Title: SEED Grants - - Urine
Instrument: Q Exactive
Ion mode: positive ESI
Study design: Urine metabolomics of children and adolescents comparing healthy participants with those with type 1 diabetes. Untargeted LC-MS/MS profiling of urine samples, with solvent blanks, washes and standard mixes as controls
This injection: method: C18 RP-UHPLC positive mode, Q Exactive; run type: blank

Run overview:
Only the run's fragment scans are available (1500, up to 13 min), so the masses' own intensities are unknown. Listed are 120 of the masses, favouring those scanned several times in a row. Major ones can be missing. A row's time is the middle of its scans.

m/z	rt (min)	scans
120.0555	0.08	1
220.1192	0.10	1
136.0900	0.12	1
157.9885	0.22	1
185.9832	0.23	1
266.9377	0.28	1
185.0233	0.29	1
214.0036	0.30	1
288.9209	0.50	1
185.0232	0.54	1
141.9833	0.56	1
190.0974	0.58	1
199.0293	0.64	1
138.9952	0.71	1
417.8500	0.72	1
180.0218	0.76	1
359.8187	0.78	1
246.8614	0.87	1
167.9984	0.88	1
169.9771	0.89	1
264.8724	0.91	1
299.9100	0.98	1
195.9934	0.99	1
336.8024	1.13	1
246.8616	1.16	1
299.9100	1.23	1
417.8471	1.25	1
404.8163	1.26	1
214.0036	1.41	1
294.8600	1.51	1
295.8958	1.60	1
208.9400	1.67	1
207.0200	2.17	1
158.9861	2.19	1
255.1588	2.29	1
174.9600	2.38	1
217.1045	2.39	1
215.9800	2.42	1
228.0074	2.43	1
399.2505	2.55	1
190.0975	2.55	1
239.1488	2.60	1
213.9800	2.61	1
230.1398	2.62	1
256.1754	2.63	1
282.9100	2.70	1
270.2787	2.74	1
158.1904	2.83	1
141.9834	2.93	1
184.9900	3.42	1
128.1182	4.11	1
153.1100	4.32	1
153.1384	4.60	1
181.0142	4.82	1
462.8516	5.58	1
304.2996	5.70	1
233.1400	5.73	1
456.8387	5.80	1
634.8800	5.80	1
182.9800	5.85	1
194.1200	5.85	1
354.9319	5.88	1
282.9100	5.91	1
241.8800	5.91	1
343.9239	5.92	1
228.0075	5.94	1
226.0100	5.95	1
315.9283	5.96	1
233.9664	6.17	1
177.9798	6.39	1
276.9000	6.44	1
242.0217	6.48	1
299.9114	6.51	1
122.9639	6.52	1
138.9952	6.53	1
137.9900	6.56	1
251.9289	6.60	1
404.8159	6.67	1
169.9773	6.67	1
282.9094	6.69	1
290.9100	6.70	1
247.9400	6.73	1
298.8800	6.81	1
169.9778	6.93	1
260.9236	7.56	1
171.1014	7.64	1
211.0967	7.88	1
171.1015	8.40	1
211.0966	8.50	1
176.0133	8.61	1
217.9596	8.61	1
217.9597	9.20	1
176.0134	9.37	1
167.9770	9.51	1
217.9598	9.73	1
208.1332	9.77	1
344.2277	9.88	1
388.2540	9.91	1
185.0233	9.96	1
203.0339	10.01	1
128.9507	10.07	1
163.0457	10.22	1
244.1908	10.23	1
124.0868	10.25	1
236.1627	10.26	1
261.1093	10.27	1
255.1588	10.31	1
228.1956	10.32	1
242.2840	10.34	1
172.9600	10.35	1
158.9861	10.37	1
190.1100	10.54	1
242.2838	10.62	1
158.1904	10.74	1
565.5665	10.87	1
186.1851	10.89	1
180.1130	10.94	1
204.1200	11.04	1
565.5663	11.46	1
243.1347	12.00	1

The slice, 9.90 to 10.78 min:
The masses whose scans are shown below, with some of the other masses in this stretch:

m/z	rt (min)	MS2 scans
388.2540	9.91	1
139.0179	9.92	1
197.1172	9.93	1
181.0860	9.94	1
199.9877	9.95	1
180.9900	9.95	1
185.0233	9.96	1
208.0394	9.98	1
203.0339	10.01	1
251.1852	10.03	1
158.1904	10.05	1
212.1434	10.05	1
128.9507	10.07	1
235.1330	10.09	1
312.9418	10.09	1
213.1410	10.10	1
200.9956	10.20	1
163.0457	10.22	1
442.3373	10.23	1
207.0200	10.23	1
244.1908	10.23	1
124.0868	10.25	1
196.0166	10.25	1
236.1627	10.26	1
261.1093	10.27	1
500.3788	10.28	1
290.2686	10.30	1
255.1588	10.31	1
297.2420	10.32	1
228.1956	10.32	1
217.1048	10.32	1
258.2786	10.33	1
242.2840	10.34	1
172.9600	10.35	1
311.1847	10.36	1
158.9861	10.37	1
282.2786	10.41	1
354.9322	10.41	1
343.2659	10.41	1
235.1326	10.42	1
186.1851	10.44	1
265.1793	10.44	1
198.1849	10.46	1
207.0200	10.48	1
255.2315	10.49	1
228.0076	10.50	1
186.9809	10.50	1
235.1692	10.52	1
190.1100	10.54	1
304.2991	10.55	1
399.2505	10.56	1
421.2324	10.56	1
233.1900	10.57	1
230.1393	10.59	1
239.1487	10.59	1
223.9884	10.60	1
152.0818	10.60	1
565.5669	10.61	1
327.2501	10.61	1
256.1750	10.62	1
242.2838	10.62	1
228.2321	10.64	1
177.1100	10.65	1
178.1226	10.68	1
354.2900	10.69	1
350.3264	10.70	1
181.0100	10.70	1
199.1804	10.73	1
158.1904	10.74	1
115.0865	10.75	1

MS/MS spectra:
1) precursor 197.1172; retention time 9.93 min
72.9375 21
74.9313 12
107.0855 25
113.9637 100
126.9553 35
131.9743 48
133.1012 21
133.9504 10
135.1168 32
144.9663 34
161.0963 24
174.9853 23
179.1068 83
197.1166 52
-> Composition C11H17O3+; not identified further. Much of the strong signal is not assigned to this ion.

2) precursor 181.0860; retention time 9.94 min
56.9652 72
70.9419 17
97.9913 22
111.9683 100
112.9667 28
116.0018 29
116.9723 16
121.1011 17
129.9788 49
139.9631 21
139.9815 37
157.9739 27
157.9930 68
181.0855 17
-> Ion formula probably C10H13O3+. This spectrum alone may not be enough to confirm it. Much of the strong signal is not assigned to this ion.

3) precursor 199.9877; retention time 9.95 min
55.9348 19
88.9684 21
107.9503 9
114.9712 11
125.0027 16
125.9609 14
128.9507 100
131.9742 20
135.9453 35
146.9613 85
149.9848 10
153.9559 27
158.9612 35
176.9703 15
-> Reads as inorganic or metal-containing ion. Confidence 0.80.

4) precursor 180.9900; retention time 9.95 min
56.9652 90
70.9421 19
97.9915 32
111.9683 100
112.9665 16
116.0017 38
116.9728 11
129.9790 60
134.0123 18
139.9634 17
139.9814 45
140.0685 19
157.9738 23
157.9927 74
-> No formula scored well. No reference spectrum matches.

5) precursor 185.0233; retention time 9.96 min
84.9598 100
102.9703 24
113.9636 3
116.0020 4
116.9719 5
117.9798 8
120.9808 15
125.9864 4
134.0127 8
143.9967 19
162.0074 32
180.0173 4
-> Probably not a sample metabolite as such: calcium adduct ion, CaC5H9N2O3+. Confidence 0.93.

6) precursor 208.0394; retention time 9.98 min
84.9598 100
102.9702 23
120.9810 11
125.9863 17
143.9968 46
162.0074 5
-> Probably not a sample metabolite as such: calcium adduct ion, CaC7H10N3O2+. Confidence 0.80.

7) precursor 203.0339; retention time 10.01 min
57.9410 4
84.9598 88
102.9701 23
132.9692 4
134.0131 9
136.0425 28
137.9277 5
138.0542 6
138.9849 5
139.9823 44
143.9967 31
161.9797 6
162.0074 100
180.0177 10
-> Probably not a sample metabolite as such: calcium adduct ion, CaC5H11N2O4+. Confidence 0.66.

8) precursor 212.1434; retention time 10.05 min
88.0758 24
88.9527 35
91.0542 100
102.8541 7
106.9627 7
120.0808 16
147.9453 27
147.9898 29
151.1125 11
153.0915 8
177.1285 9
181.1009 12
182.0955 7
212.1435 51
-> Ion formula probably C15H18N+. This spectrum alone may not be enough to confirm it. Confidence 0.81.
Candidates, with the chance of each: dibemethine, CN(Cc1ccccc1)Cc1ccccc1 as [M+H]+: 0.52; benzyl-dimethyl-phenylazanium, C[N+](C)(Cc1ccccc1)c1ccccc1 as [M]+: 0.04; other: 0.44
Peak assignments: 212.1435 C15H18N+ precursor; 181.1009 C14H13+ loss of CH5N; 120.0808 C8H10N+ loss of C7H8; 91.0542 C7H7+

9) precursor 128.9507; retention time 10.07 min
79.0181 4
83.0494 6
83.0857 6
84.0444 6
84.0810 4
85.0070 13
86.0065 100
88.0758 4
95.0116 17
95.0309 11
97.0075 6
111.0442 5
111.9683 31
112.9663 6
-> No formula scored well. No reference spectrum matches.

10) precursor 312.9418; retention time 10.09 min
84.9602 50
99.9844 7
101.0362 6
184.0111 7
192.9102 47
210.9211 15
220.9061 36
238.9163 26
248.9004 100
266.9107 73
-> Reads as inorganic or metal-containing ion. Confidence 0.80.

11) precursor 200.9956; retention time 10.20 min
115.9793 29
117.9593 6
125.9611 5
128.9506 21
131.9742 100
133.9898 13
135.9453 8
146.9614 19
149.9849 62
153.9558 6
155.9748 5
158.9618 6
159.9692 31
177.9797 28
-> Reads as inorganic or metal-containing ion. Confidence 0.80.

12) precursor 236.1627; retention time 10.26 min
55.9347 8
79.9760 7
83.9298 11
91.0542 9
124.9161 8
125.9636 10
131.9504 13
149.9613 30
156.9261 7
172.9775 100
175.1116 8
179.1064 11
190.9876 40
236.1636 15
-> No formula scored well. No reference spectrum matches.

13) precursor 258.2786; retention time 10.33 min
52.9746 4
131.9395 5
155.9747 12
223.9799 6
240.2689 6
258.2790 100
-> Ion formula probably C16H36NO+.

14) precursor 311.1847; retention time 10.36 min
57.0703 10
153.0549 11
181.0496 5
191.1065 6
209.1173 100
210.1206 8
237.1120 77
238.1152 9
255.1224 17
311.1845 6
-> C17H27O5+; most likely C17H26O5 as [M+H]+. No structure assigned. Confidence 0.83.
Peak assignments: 311.1845 C17H27O5+ precursor; 255.1224 C13H19O5+ loss of C4H8; 237.1120 C13H17O4+ loss of C4H10O; 209.1173 C12H17O3+; 191.1065 C12H15O2+; 181.0496 C9H9O4+; 153.0549 C8H9O3+; 57.0703 C4H9+

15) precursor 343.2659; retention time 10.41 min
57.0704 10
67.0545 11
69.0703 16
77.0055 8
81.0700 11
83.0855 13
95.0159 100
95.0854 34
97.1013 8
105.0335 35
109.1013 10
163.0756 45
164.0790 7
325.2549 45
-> Mass differences fit H2O to 325.2549. Tentative formulas, best first: C20H39O2S+, score 0.23. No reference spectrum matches.

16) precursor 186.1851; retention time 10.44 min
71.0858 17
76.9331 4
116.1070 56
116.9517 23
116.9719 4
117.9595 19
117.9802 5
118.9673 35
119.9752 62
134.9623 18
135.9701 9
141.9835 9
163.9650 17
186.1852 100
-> C11H24NO+; most likely C11H23NO as [M+H]+. No structure assigned. Much of the strong signal is not assigned to this ion.

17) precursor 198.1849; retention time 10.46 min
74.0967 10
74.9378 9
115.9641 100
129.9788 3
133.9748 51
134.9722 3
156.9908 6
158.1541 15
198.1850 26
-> Ion formula probably C12H24NO+. This spectrum alone may not be enough to confirm it. Much of the strong signal is not assigned to this ion.

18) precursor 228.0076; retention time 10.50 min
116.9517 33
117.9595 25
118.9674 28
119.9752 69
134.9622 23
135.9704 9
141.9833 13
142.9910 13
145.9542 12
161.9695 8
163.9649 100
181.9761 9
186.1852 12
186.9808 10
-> Reads as inorganic or metal-containing ion. Confidence 0.80.

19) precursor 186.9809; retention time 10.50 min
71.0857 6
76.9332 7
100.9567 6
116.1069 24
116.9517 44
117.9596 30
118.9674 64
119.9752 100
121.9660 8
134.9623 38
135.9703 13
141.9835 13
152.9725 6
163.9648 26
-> Reads as inorganic or metal-containing ion. Confidence 0.80.

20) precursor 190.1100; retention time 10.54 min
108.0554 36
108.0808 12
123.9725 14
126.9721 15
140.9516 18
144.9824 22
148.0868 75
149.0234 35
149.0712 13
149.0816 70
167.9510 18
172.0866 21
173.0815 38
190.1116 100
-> No formula scored well. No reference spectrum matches.

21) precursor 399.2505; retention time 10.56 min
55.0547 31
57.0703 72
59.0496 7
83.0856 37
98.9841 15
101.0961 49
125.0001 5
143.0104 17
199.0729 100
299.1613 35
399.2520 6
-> Tentatively Tri(butoxyethyl)phosphate, CCCCOCCOP(=O)(OCCOCCCC)OCCOCCCC (C18H39O7P, [M+H]+). Confidence 0.51.
Candidates for C18H39O7P [M+H]+, with the chance of each: Tri(butoxyethyl)phosphate, CCCCOCCOP(=O)(OCCOCCCC)OCCOCCCC: 0.51; other: 0.49
Peak assignments: 399.2520 C18H40O7P+ precursor; 299.1613 C12H28O6P+; 199.0729 C6H16O5P+; 143.0104 C2H8O5P+; 125.0001 C2H6O4P+; 101.0961 C6H13O+; 98.9841 H4O4P+; 83.0856 C6H11+; 59.0496 C3H7O+; 57.0703 C4H9+; 55.0547 C4H7+

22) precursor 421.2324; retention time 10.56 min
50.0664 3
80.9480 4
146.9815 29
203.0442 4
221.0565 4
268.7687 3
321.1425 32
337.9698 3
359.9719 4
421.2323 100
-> Appears at about the same time as scan 21, and the two masses fit one molecule, C18H39O7P, as [M+H]+ there and [M+Na]+ here. So this ion is probably C18H39NaO7P+.

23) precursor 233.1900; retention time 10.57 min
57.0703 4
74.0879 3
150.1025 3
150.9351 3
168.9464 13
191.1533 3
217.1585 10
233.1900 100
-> No formula scored well. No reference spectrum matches.

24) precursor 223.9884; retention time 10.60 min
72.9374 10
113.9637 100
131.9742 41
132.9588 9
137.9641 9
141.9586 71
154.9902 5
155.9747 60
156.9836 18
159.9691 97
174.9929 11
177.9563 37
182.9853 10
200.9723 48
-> Reads as inorganic or metal-containing ion. Confidence 0.80.

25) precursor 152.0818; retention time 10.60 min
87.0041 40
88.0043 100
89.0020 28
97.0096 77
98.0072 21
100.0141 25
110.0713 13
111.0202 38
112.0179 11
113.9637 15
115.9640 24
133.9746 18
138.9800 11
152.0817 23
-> Ion formula probably C7H10N3O+. This spectrum alone may not be enough to confirm it. Much of the strong signal is not assigned to this ion.

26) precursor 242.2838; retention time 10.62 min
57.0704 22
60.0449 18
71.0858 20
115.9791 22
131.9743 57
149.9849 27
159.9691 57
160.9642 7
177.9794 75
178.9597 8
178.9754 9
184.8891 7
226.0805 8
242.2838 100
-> Composition C16H36N+; not identified further. Much of the strong signal is not assigned to this ion.

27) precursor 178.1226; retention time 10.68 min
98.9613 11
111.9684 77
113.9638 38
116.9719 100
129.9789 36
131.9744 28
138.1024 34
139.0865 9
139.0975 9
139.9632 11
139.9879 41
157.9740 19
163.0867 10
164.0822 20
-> Ion formula probably C11H16NO+. A better scan would help confirm this. Much of the strong signal is not assigned to this ion.

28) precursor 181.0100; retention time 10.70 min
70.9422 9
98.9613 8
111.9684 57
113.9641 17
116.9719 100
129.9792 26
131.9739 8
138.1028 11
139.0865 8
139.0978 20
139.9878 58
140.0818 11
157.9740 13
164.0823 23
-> No formula scored well. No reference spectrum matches.

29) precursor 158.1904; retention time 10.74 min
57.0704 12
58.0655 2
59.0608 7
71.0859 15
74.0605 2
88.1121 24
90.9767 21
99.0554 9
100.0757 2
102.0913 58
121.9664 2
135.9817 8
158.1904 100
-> C10H24N+; most likely C10H23N as [M+H]+. No structure assigned.

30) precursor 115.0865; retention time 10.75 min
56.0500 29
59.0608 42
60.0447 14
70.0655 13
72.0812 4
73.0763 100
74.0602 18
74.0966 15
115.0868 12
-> C5H11N2O+; most likely C5H10N2O as [M+H]+. No structure assigned. Confidence 0.89.
Candidates for C5H10N2O [M+H]+, with the chance of each: N-(1-aminopropylidene)acetamide, CCC(N)=NC(C)=O: 0.06; N-ethanimidoyl-N-methylacetamide, CC(=N)N(C)C(C)=O: 0.05; other: 0.89
Peak assignments: 115.0868 C5H11N2O+ precursor; 74.0602 C3H8NO+ loss of C2H3N; 73.0763 C3H9N2+ loss of C2H2O; 70.0655 C4H8N+ loss of CH3NO; 60.0447 C2H6NO+ loss of C3H5N; 59.0608 C2H7N2+ loss of C3H4O; 56.0500 C3H6N+ loss of C2H5NO

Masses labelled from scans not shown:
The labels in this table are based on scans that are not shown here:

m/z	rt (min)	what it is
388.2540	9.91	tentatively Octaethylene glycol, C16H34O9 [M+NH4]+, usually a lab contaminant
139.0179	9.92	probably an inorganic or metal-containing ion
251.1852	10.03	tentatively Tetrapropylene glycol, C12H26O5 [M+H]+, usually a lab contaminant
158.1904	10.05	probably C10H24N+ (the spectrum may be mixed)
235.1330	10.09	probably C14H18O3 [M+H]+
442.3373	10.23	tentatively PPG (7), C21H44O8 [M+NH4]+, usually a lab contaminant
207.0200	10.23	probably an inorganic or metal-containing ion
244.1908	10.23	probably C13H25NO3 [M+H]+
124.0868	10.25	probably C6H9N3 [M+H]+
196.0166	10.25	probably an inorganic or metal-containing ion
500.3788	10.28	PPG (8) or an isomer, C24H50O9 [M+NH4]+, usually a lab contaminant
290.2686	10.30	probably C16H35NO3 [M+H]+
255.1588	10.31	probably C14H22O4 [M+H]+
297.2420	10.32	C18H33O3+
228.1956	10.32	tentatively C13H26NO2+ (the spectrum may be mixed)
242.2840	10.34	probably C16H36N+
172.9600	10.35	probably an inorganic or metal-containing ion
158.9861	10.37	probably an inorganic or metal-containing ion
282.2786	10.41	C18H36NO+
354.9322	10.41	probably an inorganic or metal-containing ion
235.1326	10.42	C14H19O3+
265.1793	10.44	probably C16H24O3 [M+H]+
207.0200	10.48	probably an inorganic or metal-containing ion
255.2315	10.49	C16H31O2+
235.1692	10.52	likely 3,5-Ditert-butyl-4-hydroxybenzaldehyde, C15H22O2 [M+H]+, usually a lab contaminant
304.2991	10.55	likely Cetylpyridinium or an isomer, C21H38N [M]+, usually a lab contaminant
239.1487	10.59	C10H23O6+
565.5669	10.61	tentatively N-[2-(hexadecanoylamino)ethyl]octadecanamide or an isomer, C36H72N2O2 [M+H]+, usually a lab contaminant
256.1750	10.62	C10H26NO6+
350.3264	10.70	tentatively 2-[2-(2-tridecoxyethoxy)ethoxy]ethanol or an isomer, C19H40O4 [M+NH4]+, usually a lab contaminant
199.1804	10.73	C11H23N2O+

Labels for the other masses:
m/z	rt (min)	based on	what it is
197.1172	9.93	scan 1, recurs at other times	probably C11H17O3+ (the spectrum may be mixed) (perhaps background, or a peak's tail)
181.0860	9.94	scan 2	tentatively C10H13O3+ (the spectrum may be mixed)
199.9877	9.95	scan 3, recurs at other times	probably an inorganic or metal-containing ion (perhaps background, or a peak's tail)
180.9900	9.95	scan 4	unassigned
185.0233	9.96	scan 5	probably a calcium adduct ion
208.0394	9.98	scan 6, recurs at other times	probably a calcium adduct ion (perhaps background, or a peak's tail)
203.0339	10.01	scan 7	probably a calcium adduct ion
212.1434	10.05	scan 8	tentatively C15H18N+
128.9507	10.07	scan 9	unassigned
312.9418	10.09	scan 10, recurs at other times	probably an inorganic or metal-containing ion (perhaps background, or a peak's tail)
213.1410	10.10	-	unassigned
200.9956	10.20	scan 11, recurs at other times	probably an inorganic or metal-containing ion (perhaps background, or a peak's tail)
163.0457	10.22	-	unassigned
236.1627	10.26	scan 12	unassigned
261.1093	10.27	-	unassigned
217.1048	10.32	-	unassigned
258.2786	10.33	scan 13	tentatively C16H36NO+
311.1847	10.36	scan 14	probably C17H26O5 [M+H]+
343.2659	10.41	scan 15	unassigned
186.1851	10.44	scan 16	probably C11H23NO [M+H]+ (the spectrum may be mixed)
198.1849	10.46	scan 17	tentatively C12H24NO+ (the spectrum may be mixed)
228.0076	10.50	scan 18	probably an inorganic or metal-containing ion
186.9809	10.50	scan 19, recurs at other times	probably an inorganic or metal-containing ion (perhaps background, or a peak's tail)
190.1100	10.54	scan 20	unassigned
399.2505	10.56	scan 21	tentatively Tri(butoxyethyl)phosphate, C18H39O7P [M+H]+, usually a lab contaminant
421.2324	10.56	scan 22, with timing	probably [M+Na]+ of the molecule that gives 399.2505 (tentatively Tri(butoxyethyl)phosphate), usually a lab contaminant
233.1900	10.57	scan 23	unassigned
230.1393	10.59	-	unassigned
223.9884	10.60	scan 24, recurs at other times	probably an inorganic or metal-containing ion (perhaps background, or a peak's tail)
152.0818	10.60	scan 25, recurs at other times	tentatively C7H10N3O+ (the spectrum may be mixed) (perhaps background, or a peak's tail)
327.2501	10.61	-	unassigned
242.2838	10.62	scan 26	probably C16H36N+ (the spectrum may be mixed)
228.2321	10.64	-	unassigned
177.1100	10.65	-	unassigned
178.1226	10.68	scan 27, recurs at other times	tentatively C11H16NO+ (the spectrum may be mixed) (perhaps background, or a peak's tail)
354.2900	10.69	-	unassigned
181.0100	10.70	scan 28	unassigned
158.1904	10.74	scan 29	probably C10H23N [M+H]+
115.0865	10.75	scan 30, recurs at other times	probably C5H10N2O [M+H]+ (perhaps background, or a peak's tail)

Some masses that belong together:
- At 10.56 min, 2 masses probably come from one molecule, tentatively Tri(butoxyethyl)phosphate (C18H39O7P), usually a lab contaminant: 399.2505 [M+H]+ and 421.2324 [M+Na]+.